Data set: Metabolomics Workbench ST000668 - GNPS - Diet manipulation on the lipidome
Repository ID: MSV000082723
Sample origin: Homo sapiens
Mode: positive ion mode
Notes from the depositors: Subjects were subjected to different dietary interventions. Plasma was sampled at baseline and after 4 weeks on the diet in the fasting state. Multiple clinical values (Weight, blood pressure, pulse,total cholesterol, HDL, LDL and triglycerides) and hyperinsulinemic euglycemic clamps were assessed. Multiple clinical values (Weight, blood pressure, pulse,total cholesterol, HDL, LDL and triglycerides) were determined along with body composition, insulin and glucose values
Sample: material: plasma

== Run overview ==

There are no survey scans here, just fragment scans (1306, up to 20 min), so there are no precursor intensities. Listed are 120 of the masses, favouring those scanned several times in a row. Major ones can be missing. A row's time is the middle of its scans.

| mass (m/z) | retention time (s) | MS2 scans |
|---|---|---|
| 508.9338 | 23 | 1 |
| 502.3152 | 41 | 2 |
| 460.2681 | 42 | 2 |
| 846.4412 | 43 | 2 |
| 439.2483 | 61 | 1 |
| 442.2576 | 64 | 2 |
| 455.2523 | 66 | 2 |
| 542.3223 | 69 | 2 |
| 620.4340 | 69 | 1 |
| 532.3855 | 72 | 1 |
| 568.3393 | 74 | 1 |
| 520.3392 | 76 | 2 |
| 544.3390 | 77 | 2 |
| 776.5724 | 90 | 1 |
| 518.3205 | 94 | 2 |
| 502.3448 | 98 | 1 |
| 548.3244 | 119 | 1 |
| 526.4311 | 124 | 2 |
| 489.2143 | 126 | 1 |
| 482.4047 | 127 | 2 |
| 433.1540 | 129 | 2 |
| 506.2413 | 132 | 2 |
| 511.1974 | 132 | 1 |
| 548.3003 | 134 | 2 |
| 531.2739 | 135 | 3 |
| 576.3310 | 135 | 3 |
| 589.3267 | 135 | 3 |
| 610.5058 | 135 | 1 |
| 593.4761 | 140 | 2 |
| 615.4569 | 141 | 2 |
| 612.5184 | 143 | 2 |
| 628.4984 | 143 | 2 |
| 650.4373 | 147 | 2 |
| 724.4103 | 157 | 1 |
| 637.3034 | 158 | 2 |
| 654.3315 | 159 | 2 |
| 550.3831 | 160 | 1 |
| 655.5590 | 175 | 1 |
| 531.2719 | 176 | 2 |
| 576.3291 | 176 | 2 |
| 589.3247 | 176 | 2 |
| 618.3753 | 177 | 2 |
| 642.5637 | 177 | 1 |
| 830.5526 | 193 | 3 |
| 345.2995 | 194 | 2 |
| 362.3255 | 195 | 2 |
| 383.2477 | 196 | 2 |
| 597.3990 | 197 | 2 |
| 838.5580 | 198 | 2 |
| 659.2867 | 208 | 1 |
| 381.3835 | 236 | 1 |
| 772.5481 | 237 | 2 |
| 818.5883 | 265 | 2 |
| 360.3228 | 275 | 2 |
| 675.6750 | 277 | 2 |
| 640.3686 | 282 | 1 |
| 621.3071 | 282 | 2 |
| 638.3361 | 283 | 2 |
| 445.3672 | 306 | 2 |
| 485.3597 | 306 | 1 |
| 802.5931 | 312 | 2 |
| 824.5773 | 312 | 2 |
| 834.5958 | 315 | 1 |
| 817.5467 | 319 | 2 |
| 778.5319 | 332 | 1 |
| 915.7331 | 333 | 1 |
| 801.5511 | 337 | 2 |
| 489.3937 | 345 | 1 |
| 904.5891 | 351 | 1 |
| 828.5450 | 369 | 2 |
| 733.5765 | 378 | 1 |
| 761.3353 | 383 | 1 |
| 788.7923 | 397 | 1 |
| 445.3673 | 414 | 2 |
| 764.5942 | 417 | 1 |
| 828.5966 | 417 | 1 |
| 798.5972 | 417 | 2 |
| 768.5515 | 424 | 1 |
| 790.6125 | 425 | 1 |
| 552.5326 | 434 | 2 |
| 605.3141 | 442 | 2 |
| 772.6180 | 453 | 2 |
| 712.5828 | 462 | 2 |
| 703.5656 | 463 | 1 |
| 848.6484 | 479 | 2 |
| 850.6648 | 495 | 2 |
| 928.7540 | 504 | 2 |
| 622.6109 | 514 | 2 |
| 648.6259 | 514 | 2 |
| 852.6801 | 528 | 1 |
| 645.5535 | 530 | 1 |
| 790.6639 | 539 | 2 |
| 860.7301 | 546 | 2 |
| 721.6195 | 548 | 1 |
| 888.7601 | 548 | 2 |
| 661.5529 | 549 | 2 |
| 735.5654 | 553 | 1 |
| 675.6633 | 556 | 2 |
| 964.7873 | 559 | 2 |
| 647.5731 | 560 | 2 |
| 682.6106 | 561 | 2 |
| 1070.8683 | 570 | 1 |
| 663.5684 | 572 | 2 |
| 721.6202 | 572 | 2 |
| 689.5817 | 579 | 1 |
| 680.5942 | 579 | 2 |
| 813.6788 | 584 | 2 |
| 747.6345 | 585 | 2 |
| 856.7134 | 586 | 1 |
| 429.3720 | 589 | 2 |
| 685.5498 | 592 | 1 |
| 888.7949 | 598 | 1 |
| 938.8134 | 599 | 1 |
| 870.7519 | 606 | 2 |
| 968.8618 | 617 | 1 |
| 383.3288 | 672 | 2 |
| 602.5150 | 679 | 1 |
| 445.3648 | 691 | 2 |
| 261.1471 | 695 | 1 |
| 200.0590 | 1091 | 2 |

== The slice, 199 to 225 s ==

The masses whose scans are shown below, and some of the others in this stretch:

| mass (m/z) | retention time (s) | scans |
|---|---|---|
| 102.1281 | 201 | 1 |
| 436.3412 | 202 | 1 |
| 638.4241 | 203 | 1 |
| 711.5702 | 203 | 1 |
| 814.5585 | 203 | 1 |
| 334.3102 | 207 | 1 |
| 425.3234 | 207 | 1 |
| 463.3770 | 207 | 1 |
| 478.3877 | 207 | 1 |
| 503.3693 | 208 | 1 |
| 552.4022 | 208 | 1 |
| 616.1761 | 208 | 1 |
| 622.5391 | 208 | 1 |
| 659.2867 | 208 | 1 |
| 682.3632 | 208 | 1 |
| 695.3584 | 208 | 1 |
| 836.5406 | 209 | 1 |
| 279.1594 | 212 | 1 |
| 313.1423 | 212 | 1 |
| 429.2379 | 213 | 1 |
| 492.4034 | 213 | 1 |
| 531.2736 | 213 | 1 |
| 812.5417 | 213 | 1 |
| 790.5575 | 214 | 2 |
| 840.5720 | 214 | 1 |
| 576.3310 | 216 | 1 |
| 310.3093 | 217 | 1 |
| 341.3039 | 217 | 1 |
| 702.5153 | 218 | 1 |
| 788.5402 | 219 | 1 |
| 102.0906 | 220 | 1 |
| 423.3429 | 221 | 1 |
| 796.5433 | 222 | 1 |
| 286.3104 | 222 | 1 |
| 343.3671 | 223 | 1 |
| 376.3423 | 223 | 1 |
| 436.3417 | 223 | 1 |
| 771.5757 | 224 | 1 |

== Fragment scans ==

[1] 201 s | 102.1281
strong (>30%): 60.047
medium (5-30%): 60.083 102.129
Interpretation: Tentative composition C6H16N+. Some main peaks are unassigned, so the spectrum may be mixed.

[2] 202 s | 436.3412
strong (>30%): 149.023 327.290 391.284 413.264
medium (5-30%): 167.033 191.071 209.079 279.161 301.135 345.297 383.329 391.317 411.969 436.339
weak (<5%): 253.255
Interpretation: Ion C26H46NO4+, likely [M+NH4]+ of C26H42O4; structure open. Likely class: Benzene and substituted derivatives. This scan alone may not settle the call.
Annotated peaks:
- 436.339 precursor
- 391.284 C24H39O4+ (loss of C2H7N)
- 345.297 C20H41O4+ (loss of C6H5N)
- 327.290 C20H39O3+
- 191.071 C11H11O3+
- 167.033 C8H7O4+
- 149.023 C8H5O3+

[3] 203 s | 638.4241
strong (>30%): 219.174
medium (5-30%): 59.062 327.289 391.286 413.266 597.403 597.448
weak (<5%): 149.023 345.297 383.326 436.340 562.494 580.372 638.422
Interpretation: Tentative composition C36H56N5O5+. Another ion of the same compound would help confirm this.
Annotated peaks:
- 638.422 precursor
- 597.403 C34H53N4O5+ (loss of C2H3N)
- 413.266 C26H37O4+
- 327.289 C20H39O3+
- 219.174 C15H23O+
- 149.023 C8H5O3+

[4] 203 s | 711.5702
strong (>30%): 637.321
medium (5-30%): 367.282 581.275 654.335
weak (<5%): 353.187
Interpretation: Composition C40H80NaO8+; not identified further. Another ion of the same compound would help confirm this. Some main peaks are unassigned, so the spectrum may be mixed.

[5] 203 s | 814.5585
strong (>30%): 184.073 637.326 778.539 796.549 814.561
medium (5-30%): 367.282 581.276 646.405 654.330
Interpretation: Tentative composition C44H81NO10P+. Likely class: Glycerophospholipids. This scan alone may not settle the call.
Annotated peaks:
- 814.561 precursor
- 796.549 C44H79NO9P+ (loss of H2O)
- 778.539 C44H77NO8P+ (loss of 2 H2O)
- 646.405 C33H61NO9P+
- 367.282 C22H39O4+
- 184.073 C5H15NO4P+

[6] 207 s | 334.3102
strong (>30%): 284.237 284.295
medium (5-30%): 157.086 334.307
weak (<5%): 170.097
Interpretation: Composition C22H40NO+; not identified further. This scan alone may not settle the call.
Annotated peaks:
- 334.307 precursor
- 284.295 C18H38NO+ (loss of C4H2)

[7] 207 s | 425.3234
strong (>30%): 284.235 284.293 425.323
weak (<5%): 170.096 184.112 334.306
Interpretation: Tentative composition C23H46NaO5+. Another ion of the same compound would help confirm this.

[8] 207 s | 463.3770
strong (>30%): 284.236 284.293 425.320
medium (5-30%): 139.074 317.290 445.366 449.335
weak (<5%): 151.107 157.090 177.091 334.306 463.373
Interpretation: Composition C29H51O4+; not identified further. This scan alone may not settle the call.

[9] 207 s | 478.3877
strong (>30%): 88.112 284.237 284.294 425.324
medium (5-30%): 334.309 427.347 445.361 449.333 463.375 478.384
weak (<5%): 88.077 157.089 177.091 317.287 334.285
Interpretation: Tentative composition C29H52NO4+. This scan alone may not settle the call.
Annotated peaks:
- 478.384 precursor
- 334.309 C22H40NO+
- 284.294 C18H38NO+
- 88.112 C5H14N+

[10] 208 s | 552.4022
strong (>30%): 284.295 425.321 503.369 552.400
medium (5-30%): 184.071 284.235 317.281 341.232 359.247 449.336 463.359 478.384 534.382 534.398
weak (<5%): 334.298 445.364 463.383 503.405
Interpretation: Composition C28H59NO7P+; not identified further. This scan alone may not settle the call.
Annotated peaks:
- 552.400 precursor
- 449.336 C24H50O5P+
- 284.295 C18H38NO+

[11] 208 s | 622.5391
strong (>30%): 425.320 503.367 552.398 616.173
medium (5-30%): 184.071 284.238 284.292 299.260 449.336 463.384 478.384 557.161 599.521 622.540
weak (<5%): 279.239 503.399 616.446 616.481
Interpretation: Tentative composition C38H72NO5+. Some main peaks are unassigned, so the spectrum may be mixed.

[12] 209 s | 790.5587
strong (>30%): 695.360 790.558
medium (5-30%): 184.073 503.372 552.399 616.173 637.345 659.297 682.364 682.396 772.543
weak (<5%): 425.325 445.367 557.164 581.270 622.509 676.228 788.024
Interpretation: Tentative composition C42H81NO10P+. This scan alone may not settle the call.

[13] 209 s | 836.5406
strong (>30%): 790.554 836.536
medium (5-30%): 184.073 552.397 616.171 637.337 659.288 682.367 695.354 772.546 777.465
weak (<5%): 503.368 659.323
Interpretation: Tentative composition C44H80NNaO10P+. Another ion of the same compound would help confirm this.

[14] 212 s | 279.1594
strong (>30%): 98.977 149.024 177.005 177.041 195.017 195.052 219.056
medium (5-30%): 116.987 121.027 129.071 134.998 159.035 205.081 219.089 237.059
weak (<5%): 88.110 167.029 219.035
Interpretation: Ion C16H23O4+, likely [M+H]+ of C16H22O4; structure open. Some main peaks are unassigned, so the spectrum may be mixed.

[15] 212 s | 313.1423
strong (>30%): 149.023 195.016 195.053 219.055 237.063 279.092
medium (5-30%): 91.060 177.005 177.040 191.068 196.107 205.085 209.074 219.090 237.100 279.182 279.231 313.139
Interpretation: Tentative composition C19H21O4+. Some main peaks are unassigned, so the spectrum may be mixed.

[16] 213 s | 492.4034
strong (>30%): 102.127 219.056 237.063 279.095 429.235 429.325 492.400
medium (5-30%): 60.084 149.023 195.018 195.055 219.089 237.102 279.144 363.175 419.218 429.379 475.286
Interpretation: Tentative composition C30H54NO4+. This scan alone may not settle the call. Some main peaks are unassigned, so the spectrum may be mixed.

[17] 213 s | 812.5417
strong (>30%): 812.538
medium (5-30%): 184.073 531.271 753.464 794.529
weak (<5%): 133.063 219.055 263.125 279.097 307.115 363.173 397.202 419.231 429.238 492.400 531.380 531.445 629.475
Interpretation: Ion C44H79NO10P+, likely [M+H]+ of C44H78NO10P; structure open. Likely class: Glycerophospholipids.
Annotated peaks:
- 812.538 precursor
- 794.529 C44H77NO9P+ (loss of H2O)
- 753.464 C41H70O10P+ (loss of C3H9N)
- 531.380 C29H56O6P+
- 531.271 C26H44O9P+
- 429.238 C22H38O6P+
- 419.231 C24H36O4P+
- 397.202 C24H29O5+
- 279.097 C11H20O6P+
- 184.073 C5H15NO4P+

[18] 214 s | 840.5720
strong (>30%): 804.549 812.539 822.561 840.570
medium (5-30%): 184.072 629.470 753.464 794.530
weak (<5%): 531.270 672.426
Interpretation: Tentative composition C46H83NO10P+.
Annotated peaks:
- 840.570 precursor
- 822.561 C46H81NO9P+ (loss of H2O)
- 812.539 C44H79NO10P+ (loss of C2H4)
- 804.549 C46H79NO8P+ (loss of 2 H2O)
- 794.530 C44H77NO9P+ (loss of C2H6O)
- 753.464 C41H70O10P+ (loss of C5H13N)
- 672.426 C35H63NO9P+
- 531.270 C26H44O9P+
- 184.072 C5H15NO4P+

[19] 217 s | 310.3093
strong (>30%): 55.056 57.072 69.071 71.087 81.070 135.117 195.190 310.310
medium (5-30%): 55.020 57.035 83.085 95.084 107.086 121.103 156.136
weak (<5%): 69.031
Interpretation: Composition C20H40NO+; not identified further.

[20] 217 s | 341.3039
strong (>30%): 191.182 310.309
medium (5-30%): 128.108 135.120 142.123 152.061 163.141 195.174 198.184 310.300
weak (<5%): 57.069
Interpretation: Tentative composition C21H41O3+. Another ion of the same compound would help confirm this. Some main peaks are unassigned, so the spectrum may be mixed.

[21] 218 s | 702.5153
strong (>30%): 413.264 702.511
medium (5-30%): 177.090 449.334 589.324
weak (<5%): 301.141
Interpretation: [M+H]+ of C39H67N5O6; probably Soblidotin, CCC(C)C(C(CC(=O)N1CCCC1C(OC)C(C)C(=O)NCCc1ccccc1)OC)N(C)C(=O)C(NC(=O)C(C(C)C)N(C)C)C(C)C or a near isomer. This scan alone may not settle the call.
Annotated peaks:
- 702.511 precursor
- 413.264 C21H37N2O6+
- 177.090 C11H13O2+
Chance of each structure for C39H67N5O6 [M+H]+:
- Soblidotin, CCC(C)C(C(CC(=O)N1CCCC1C(OC)C(C)C(=O)NCCc1ccccc1)OC)N(C)C(=O)C(NC(=O)C(C(C)C)N(C)C)C(C)C (0.19)
- not listed (0.81)

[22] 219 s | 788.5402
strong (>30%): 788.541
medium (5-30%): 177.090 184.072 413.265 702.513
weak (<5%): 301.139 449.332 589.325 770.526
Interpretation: Tentative composition C42H79NO10P+.
Annotated peaks:
- 788.541 precursor
- 770.526 C42H77NO9P+ (loss of H2O)
- 301.139 C11H26O7P+
- 184.072 C5H15NO4P+
- 177.090 C11H13O2+

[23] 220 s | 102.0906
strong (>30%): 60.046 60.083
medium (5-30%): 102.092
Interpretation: Tentative composition C5H12NO+. Some main peaks are unassigned, so the spectrum may be mixed.

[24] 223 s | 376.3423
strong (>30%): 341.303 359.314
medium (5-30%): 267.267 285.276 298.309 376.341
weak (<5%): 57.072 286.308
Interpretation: Ion C21H46NO4+, likely [M+NH4]+ of C21H42O4; structure open. Likely class: Glycerolipids.
Annotated peaks:
- 376.341 precursor
- 359.314 C21H43O4+ (loss of NH3)
- 341.303 C21H41O3+ (loss of H2O + NH3)
- 298.309 C19H40NO+ (loss of C2H6O3)
- 286.308 C18H40NO+ (loss of C3H6O3)
- 285.276 C18H37O2+ (loss of C3H9NO2)
- 267.267 C18H35O+

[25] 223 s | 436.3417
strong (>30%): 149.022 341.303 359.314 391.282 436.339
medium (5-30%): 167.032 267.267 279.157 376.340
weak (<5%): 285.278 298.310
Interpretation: Tentative composition C26H46NO4+.
Annotated peaks:
- 436.339 precursor
- 391.282 C24H39O4+ (loss of C2H7N)
- 359.314 C21H43O4+ (loss of C5H3N)
- 341.303 C21H41O3+ (loss of C5H5NO)
- 285.278 C18H37O2+
- 279.157 C16H23O4+
- 267.267 C18H35O+
- 149.022 C8H5O3+
Chance of each structure for C26H42O4 [M+NH4]+:
- Dinonyl phthalate, CCCCCCCCCOC(=O)c1ccccc1C(=O)OCCCCCCCCC (0.10)
- Octyl decyl phthalate, CCCCCCCCCCOC(=O)c1ccccc1C(=O)OCCCCCCCC (0.06)
- bis(2-ethylheptyl) benzene-1,2-dicarboxylate, CCCCCC(CC)COC(=O)c1ccccc1C(=O)OCC(CC)CCCCC (0.04)
- 2-octadecoxycarbonylbenzoic acid, CCCCCCCCCCCCCCCCCCOC(=O)c1ccccc1C(=O)O (0.04)
- not listed (0.76)

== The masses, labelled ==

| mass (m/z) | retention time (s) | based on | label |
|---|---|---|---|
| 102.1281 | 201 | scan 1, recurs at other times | tentatively C6H16N+ (the spectrum may be mixed) (perhaps background, or a peak's tail) |
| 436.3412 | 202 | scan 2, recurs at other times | probably C26H42O4 [M+NH4]+ (perhaps background, or a peak's tail) |
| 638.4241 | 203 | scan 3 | tentatively C36H56N5O5+ |
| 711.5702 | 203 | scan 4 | probably C40H80NaO8+ (the spectrum may be mixed) |
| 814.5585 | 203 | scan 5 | tentatively C44H81NO10P+ |
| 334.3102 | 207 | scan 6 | probably C22H40NO+ |
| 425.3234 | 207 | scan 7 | tentatively C23H46NaO5+ |
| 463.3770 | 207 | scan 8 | probably C29H51O4+ |
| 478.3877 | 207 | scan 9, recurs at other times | tentatively C29H52NO4+ (perhaps background, or a peak's tail) |
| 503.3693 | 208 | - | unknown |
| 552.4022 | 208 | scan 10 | probably C28H59NO7P+ |
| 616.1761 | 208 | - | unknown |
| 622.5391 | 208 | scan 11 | tentatively C38H72NO5+ (the spectrum may be mixed) |
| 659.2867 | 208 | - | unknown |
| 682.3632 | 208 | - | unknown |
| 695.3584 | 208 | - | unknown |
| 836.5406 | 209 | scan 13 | tentatively C44H80NNaO10P+ |
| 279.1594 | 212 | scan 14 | probably C16H22O4 [M+H]+ (the spectrum may be mixed) |
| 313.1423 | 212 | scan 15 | tentatively C19H21O4+ (the spectrum may be mixed) |
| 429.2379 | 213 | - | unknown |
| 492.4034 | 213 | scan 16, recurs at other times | tentatively C30H54NO4+ (the spectrum may be mixed) (perhaps background, or a peak's tail) |
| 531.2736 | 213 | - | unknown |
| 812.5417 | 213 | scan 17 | probably C44H78NO10P [M+H]+ |
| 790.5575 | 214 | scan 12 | tentatively C42H81NO10P+ |
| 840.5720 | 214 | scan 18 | tentatively C46H83NO10P+ |
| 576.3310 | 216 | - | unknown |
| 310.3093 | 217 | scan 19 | probably C20H40NO+ |
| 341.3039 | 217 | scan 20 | tentatively C21H41O3+ (the spectrum may be mixed) |
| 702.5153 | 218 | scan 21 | likely Soblidotin or an isomer, C39H67N5O6 [M+H]+ |
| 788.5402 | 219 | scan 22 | tentatively C42H79NO10P+ |
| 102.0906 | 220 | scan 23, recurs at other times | tentatively C5H12NO+ (the spectrum may be mixed) (perhaps background, or a peak's tail) |
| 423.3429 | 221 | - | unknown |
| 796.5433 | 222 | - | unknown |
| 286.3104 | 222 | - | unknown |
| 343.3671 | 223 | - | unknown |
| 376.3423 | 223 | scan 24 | probably C21H42O4 [M+NH4]+ |
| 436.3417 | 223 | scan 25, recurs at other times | tentatively C26H46NO4+ (perhaps background, or a peak's tail) |
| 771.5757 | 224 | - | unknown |